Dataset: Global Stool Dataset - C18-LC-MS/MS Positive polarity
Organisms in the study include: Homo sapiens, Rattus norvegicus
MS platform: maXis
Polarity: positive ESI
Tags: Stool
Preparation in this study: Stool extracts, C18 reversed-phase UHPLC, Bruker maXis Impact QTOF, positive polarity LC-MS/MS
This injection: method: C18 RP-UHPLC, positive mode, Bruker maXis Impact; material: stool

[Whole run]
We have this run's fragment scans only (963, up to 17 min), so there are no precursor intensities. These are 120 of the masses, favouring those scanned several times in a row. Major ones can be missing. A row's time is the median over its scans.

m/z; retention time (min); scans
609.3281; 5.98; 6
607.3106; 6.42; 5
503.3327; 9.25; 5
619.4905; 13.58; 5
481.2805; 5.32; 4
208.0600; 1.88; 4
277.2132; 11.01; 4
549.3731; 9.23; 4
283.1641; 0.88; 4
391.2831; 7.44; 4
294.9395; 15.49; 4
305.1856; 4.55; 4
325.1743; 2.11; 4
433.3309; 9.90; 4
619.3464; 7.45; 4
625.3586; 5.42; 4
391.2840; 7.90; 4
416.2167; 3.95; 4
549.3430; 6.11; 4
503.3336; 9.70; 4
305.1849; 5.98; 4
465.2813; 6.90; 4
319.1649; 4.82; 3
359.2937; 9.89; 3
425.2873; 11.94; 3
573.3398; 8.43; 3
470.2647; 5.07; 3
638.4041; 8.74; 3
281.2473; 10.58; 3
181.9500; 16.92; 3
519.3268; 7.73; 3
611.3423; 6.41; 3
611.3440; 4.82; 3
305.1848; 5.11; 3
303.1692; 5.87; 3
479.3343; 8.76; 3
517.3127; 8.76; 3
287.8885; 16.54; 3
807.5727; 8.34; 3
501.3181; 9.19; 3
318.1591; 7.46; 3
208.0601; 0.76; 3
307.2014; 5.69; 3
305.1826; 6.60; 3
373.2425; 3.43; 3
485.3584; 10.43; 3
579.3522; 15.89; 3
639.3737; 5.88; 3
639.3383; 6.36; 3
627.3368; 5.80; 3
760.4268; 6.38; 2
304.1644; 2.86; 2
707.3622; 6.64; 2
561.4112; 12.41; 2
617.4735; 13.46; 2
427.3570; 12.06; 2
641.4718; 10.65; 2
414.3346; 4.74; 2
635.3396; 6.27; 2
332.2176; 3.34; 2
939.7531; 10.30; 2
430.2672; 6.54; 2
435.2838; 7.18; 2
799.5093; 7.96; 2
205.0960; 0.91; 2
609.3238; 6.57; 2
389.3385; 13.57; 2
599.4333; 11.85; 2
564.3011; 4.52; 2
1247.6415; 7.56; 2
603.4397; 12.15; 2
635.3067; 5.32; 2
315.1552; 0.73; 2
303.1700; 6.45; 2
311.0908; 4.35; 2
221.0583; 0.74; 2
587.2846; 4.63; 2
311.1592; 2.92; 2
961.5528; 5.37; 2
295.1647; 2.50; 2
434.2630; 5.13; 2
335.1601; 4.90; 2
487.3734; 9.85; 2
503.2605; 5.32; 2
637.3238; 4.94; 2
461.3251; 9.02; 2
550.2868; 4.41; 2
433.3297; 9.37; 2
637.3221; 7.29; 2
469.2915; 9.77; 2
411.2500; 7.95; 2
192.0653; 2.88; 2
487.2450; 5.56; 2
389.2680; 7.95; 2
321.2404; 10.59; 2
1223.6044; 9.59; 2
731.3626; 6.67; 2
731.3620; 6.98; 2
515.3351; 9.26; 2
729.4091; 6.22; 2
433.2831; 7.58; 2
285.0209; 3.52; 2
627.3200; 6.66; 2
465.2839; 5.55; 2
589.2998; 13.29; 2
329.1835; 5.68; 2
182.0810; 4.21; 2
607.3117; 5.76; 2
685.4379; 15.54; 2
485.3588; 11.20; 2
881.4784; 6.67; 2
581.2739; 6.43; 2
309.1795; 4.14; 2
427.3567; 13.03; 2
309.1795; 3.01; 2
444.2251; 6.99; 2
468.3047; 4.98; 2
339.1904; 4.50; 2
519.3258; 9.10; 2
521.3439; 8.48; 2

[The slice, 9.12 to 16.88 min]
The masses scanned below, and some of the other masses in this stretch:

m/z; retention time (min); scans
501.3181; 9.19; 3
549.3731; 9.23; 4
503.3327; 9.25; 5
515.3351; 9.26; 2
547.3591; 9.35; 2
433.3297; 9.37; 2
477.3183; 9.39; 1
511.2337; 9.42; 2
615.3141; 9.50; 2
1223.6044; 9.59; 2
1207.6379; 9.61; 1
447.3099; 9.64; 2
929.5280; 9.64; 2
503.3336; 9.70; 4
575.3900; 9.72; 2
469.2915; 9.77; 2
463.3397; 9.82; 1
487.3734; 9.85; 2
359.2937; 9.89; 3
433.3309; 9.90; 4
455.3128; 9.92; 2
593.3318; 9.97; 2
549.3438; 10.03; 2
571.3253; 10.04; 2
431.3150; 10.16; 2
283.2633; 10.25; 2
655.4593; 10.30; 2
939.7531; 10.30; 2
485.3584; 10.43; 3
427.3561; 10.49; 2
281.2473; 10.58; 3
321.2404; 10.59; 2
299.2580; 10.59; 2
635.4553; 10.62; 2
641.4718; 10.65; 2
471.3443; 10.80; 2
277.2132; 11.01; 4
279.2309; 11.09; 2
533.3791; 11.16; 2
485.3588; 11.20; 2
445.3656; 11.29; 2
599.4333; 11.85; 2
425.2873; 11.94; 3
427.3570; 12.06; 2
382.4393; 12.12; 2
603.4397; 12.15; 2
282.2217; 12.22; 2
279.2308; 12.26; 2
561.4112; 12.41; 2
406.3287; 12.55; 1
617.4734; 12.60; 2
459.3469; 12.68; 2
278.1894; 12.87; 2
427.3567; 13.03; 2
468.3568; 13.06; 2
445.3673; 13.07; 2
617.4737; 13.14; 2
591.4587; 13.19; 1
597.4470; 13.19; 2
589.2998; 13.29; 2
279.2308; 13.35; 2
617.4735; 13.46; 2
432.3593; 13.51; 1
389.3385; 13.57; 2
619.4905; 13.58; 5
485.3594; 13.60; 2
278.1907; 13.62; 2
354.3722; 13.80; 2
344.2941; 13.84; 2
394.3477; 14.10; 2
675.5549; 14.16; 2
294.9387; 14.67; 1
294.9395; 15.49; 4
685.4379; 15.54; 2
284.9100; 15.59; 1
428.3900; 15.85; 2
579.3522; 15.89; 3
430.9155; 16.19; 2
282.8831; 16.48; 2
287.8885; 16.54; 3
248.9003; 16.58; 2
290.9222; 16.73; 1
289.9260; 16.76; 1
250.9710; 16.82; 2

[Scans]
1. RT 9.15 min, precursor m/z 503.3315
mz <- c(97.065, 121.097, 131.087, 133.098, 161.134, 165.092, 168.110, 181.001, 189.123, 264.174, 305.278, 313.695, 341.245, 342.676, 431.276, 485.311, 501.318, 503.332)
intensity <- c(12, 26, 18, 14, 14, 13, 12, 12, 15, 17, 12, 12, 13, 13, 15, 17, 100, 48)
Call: Ion formula probably C28H48NaO6+. A better scan would help confirm this.

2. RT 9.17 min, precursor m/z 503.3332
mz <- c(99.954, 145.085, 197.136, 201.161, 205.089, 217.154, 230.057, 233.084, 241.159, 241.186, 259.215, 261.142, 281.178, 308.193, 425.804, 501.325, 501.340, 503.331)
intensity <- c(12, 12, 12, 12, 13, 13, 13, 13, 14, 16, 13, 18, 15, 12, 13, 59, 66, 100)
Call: Ion formula probably C28H48NaO6+. A better scan would help confirm this. Some main peaks are unassigned, so the spectrum may be mixed.

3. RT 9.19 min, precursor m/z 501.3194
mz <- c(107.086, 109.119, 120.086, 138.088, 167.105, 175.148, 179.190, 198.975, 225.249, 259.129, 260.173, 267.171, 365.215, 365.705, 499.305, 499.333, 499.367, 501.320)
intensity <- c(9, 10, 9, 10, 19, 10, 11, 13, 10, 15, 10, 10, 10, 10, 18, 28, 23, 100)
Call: Ion formula probably C30H45O6+.

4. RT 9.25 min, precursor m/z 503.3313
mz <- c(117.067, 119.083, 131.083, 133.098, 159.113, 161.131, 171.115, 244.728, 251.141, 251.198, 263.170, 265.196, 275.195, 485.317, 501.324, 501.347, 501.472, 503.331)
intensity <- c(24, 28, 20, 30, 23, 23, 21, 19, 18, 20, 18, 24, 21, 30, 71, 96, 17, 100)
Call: Ion formula probably C28H48NaO6+. A better scan would help confirm this.

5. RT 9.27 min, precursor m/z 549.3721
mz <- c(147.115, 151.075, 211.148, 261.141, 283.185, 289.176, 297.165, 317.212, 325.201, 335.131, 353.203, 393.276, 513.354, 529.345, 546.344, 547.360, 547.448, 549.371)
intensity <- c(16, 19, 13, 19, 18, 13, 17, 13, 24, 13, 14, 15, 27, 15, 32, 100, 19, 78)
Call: Small ions: 151.075 C9H11O2+.

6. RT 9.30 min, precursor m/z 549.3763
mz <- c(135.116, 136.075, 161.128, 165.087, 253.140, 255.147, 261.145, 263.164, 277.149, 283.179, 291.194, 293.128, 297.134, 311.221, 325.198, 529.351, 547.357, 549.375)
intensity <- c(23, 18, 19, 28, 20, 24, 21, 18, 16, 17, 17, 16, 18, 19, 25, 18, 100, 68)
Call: Small ions: 161.128 C7H17N2O2+, 136.075 C8H10NO+.

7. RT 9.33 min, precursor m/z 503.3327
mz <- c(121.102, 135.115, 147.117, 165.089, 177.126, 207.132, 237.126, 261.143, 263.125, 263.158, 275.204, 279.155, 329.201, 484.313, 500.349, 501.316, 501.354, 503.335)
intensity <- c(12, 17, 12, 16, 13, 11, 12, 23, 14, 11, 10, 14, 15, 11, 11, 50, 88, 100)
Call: Ion formula probably C28H48NaO6+.

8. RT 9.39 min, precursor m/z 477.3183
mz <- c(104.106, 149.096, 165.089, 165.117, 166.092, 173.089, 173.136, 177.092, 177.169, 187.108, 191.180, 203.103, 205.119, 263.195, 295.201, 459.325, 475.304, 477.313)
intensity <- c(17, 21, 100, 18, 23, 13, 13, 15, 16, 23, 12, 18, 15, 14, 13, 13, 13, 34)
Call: Small ions: 149.096 C10H13O+, 104.106 C5H14NO+.

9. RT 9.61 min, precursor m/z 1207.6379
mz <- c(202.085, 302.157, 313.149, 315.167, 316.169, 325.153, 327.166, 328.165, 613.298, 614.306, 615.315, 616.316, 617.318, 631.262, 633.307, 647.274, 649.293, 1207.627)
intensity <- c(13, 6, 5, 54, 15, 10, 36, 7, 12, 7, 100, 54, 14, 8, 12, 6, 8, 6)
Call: The ion is C66H88N8NaO12+. Another ion of the same compound would help confirm this. Some main peaks are unassigned, so the spectrum may be mixed.

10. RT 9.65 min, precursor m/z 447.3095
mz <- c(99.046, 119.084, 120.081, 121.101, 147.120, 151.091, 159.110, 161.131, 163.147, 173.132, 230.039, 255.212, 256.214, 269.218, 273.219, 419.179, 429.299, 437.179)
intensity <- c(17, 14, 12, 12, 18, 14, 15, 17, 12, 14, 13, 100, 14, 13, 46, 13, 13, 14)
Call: Precursor loses H2O to 429.299. Small ions: 173.132 C13H17+, 121.101 C9H13+.

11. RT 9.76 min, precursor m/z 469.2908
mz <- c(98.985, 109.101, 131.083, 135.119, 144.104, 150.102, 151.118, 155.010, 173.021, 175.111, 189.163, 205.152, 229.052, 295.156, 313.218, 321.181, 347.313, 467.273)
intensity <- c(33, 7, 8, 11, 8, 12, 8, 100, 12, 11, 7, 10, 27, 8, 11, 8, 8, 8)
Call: Ion formula probably C22H46O8P+. (p = 0.58)

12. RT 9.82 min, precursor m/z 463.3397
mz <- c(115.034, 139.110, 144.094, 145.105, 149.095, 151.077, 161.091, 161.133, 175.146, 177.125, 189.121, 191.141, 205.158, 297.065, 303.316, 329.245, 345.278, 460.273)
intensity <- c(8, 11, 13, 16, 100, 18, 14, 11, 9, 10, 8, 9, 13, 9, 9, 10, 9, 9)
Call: Ion formula probably C28H47O5+. (p = 0.76)

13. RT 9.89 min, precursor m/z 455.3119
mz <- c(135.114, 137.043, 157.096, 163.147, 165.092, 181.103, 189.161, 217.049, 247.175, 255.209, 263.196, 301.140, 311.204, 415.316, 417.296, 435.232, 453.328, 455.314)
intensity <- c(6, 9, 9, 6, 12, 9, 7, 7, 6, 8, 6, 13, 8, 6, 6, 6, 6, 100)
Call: Ion formula probably C27H44NaO4+.

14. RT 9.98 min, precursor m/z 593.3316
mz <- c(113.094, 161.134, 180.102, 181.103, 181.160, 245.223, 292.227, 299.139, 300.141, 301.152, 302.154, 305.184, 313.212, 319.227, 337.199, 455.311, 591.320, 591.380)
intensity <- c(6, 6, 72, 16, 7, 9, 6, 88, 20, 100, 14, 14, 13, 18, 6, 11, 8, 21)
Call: Likely formula C33H44N4O6 ([M+H]+, ion C33H45N4O6+).

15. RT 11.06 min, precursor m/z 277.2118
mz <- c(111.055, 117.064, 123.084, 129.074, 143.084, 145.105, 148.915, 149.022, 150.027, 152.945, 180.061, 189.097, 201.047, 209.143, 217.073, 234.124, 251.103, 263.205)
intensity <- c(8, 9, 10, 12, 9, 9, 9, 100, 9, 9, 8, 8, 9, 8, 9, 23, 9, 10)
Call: Unknown.

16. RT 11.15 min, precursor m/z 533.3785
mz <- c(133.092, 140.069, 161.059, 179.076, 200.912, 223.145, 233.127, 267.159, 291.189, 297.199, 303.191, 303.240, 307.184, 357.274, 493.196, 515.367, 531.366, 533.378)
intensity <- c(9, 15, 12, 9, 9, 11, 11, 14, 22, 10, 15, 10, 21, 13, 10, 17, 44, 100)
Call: Precursor loses H2O to 515.367.

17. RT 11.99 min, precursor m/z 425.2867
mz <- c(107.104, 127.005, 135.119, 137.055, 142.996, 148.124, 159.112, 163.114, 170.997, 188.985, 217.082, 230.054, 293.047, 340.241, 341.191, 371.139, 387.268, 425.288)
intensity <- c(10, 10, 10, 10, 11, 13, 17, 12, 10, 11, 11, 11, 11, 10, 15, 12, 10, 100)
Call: Ion formula probably C22H42NaO6+. Another ion of the same compound would help confirm this.

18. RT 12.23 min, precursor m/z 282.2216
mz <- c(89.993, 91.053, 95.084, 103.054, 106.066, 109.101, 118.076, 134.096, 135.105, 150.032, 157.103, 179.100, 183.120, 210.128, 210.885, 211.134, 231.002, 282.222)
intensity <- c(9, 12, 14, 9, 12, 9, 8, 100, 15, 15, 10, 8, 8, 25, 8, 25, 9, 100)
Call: Tentatively DBDPA, CC(C)(C)c1ccc(Nc2ccc(C(C)(C)C)cc2)cc1 or a related isomer (C20H27N, [M+H]+). A better scan would help confirm this. (p = 0.66).
Possible structures for C20H27N [M+H]+ (probability):
DBDPA, CC(C)(C)c1ccc(Nc2ccc(C(C)(C)C)cc2)cc1: 0.36
N-phenyl-4-(2,4,4-trimethylpentan-2-yl)aniline, CC(C)(C)CC(C)(C)c1ccc(Nc2ccccc2)cc1: 0.09
none of these: 0.55

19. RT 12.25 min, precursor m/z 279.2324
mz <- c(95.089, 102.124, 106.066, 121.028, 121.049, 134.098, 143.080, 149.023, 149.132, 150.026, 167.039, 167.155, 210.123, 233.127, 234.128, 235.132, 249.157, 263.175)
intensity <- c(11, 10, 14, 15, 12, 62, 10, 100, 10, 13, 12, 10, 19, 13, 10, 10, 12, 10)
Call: Small ions: 149.132 C11H17+.

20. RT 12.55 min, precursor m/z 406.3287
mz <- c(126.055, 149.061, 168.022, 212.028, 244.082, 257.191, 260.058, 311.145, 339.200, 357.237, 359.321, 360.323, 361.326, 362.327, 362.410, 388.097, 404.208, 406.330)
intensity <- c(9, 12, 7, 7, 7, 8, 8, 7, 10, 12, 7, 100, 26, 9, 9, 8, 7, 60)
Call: Precursor loses CH2O2 to 360.323. Ion formula probably C25H44NO3+. A better scan would help confirm this.

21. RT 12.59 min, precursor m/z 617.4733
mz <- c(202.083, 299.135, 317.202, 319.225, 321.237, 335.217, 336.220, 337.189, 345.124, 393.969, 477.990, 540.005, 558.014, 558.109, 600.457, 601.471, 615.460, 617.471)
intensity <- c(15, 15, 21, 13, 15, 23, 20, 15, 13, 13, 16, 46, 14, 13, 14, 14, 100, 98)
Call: Ion formula probably C36H66NaO6+.

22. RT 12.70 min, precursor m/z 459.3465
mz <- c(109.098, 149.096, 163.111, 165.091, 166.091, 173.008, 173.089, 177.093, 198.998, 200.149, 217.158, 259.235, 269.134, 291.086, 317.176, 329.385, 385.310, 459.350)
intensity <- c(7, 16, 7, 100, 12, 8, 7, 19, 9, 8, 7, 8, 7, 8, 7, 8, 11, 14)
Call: Ion formula probably C29H47O4+. A better scan would help confirm this. (p = 0.81)

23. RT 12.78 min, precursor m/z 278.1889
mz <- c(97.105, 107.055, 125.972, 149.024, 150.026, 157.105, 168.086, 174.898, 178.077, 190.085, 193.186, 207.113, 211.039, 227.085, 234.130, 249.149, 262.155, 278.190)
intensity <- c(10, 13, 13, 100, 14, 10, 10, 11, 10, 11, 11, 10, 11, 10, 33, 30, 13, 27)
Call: Ion formula probably C20H24N+. A better scan would help confirm this. Some main peaks are unassigned, so the spectrum may be mixed.

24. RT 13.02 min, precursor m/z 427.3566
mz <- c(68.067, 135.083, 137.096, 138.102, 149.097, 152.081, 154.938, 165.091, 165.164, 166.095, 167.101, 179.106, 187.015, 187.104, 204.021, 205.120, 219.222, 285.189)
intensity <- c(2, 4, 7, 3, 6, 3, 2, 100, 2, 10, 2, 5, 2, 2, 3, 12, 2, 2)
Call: The ion is C29H47O2+. A better scan would help confirm this. (p = 0.93)

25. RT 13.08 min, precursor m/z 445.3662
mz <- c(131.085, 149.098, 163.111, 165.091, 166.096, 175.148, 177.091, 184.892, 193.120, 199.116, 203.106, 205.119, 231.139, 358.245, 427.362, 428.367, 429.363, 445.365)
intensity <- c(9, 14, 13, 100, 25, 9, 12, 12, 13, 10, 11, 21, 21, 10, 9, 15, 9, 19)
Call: Likely formula C29H48O3 ([M+H]+, ion C29H49O3+). (p = 0.72) Class: Prenol lipids.

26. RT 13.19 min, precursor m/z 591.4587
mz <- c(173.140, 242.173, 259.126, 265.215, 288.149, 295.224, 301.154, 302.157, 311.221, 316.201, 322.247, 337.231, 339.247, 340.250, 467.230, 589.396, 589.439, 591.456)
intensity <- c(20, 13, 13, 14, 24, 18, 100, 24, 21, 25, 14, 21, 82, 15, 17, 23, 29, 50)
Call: Unknown.

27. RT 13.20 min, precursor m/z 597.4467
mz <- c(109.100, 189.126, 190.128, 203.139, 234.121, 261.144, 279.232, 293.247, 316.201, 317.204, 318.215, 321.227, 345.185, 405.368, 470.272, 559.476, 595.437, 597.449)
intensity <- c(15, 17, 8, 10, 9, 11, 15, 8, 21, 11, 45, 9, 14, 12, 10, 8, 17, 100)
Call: Small ions: 109.100 C8H13+.

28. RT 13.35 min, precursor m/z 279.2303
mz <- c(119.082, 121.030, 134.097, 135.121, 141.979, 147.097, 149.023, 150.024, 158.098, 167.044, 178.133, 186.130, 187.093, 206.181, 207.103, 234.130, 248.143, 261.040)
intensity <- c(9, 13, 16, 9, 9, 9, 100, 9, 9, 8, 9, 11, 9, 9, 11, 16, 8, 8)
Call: Ion formula probably C18H31O2+. A better scan would help confirm this. Some main peaks are unassigned, so the spectrum may be mixed.

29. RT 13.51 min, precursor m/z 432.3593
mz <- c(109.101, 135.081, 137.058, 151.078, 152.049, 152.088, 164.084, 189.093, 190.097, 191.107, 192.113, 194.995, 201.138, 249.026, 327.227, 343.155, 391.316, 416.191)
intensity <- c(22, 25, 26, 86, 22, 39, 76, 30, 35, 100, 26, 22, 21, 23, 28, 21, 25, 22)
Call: Small ions: 109.101 C8H13+.

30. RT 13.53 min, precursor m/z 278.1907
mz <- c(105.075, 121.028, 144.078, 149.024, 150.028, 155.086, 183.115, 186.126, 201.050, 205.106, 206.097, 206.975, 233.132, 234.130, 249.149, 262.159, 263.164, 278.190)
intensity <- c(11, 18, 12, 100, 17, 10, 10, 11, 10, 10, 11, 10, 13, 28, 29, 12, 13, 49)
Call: Ion formula probably C20H24N+. A better scan would help confirm this. Some main peaks are unassigned, so the spectrum may be mixed.

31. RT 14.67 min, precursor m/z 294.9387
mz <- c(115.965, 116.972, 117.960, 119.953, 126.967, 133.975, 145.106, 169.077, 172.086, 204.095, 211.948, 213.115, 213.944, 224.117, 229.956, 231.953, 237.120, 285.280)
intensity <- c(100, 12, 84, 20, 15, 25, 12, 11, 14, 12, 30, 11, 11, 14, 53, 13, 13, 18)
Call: Not annotated.

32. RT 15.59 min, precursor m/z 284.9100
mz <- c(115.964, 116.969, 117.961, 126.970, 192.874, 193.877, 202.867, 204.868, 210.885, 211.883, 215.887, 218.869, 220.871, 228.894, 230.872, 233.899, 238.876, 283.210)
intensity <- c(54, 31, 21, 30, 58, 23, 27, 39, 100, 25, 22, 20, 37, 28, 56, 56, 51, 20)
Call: Reads as inorganic or metal-containing ion. (p = 0.80)

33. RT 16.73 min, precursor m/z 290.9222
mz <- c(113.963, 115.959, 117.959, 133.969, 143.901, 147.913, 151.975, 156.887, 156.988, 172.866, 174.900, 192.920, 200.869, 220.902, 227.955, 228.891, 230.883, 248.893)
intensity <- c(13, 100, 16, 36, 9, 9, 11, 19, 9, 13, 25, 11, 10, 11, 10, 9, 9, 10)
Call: Reads as inorganic or metal-containing ion. (p = 0.65)

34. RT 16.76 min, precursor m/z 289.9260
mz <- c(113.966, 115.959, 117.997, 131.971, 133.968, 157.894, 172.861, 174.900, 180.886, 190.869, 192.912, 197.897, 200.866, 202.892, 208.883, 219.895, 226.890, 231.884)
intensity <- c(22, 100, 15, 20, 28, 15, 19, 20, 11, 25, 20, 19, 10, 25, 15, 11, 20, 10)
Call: Reads as inorganic or metal-containing ion. (p = 0.65)

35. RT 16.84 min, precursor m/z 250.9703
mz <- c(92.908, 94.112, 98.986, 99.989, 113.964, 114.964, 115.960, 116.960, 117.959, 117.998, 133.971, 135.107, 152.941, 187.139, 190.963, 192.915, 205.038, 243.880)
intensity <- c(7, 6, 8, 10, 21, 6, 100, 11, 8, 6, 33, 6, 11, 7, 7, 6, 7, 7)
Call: Reads as inorganic or metal-containing ion. (p = 0.65)

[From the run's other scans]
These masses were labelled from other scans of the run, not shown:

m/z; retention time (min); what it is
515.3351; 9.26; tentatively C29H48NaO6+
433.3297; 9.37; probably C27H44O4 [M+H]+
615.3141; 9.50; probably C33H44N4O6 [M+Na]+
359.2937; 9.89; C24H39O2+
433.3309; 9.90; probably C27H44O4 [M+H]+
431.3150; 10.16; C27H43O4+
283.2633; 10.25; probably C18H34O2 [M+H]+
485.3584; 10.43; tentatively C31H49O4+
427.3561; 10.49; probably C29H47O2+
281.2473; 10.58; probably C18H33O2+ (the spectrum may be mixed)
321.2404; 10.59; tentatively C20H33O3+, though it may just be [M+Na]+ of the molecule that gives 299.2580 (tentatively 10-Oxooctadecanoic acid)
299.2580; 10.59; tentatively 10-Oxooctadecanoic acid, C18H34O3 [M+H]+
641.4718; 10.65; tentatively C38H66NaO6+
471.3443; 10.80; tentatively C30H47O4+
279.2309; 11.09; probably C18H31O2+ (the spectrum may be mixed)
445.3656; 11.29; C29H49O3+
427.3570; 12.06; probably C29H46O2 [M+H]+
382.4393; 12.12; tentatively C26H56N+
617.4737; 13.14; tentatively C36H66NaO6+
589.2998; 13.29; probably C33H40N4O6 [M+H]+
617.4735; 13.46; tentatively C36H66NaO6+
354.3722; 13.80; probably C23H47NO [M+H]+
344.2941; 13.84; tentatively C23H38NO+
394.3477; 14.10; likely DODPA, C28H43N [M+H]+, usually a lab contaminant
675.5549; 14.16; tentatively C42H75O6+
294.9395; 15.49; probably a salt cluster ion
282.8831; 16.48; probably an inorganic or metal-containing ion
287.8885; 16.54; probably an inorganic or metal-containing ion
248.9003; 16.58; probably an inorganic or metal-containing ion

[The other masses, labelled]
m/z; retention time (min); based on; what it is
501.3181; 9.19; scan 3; tentatively C30H45O6+
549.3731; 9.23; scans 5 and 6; unknown
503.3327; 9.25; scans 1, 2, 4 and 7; tentatively C28H48NaO6+
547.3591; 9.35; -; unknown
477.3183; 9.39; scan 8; unknown
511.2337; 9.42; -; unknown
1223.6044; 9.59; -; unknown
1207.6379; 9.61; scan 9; probably C66H88N8NaO12+ (the spectrum may be mixed)
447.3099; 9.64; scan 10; unknown
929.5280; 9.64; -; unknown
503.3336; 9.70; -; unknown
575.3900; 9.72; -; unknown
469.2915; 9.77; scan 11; tentatively C22H46O8P+
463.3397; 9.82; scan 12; tentatively C28H47O5+
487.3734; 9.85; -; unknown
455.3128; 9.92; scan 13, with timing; probably [M+Na]+ of the molecule that gives 433.3309 (C27H44O4)
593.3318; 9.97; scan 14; probably C33H44N4O6 [M+H]+
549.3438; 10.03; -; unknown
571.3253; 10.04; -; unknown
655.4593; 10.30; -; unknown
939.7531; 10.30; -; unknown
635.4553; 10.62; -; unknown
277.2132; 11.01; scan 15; unknown
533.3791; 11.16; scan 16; unknown
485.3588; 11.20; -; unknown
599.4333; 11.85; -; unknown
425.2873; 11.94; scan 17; tentatively C22H42NaO6+
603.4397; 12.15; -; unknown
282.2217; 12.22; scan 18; tentatively DBDPA or an isomer, C20H27N [M+H]+, usually a lab contaminant
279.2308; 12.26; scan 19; unknown
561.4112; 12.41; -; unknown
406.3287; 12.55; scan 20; tentatively C25H44NO3+
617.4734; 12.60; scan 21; tentatively C36H66NaO6+
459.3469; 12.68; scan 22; tentatively C29H47O4+
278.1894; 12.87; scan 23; tentatively C20H24N+ (the spectrum may be mixed)
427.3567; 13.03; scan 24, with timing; probably [M+H-H2O]+ of the molecule that gives 445.3673 (C29H48O3)
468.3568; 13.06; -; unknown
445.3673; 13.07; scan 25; probably C29H48O3 [M+H]+
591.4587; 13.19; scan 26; unknown
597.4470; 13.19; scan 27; unknown
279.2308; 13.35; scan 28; tentatively C18H31O2+ (the spectrum may be mixed)
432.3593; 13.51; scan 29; unknown
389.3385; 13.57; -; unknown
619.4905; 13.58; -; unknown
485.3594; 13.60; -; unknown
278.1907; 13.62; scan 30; tentatively C20H24N+ (the spectrum may be mixed)
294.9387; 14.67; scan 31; unknown
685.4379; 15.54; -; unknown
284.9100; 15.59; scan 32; probably an inorganic or metal-containing ion
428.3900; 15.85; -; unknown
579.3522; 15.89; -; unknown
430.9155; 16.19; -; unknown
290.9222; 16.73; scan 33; probably an inorganic or metal-containing ion
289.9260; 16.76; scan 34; probably an inorganic or metal-containing ion
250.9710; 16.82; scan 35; probably an inorganic or metal-containing ion

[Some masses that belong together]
- At 9.90 min, 2 masses probably come from one molecule, C27H44O4: 433.3309 [M+H]+ and 455.3128 [M+Na]+.
- At 13.07 min, 2 masses probably come from one molecule, C29H48O3: 445.3673 [M+H]+ and 427.3567 [M+H-H2O]+.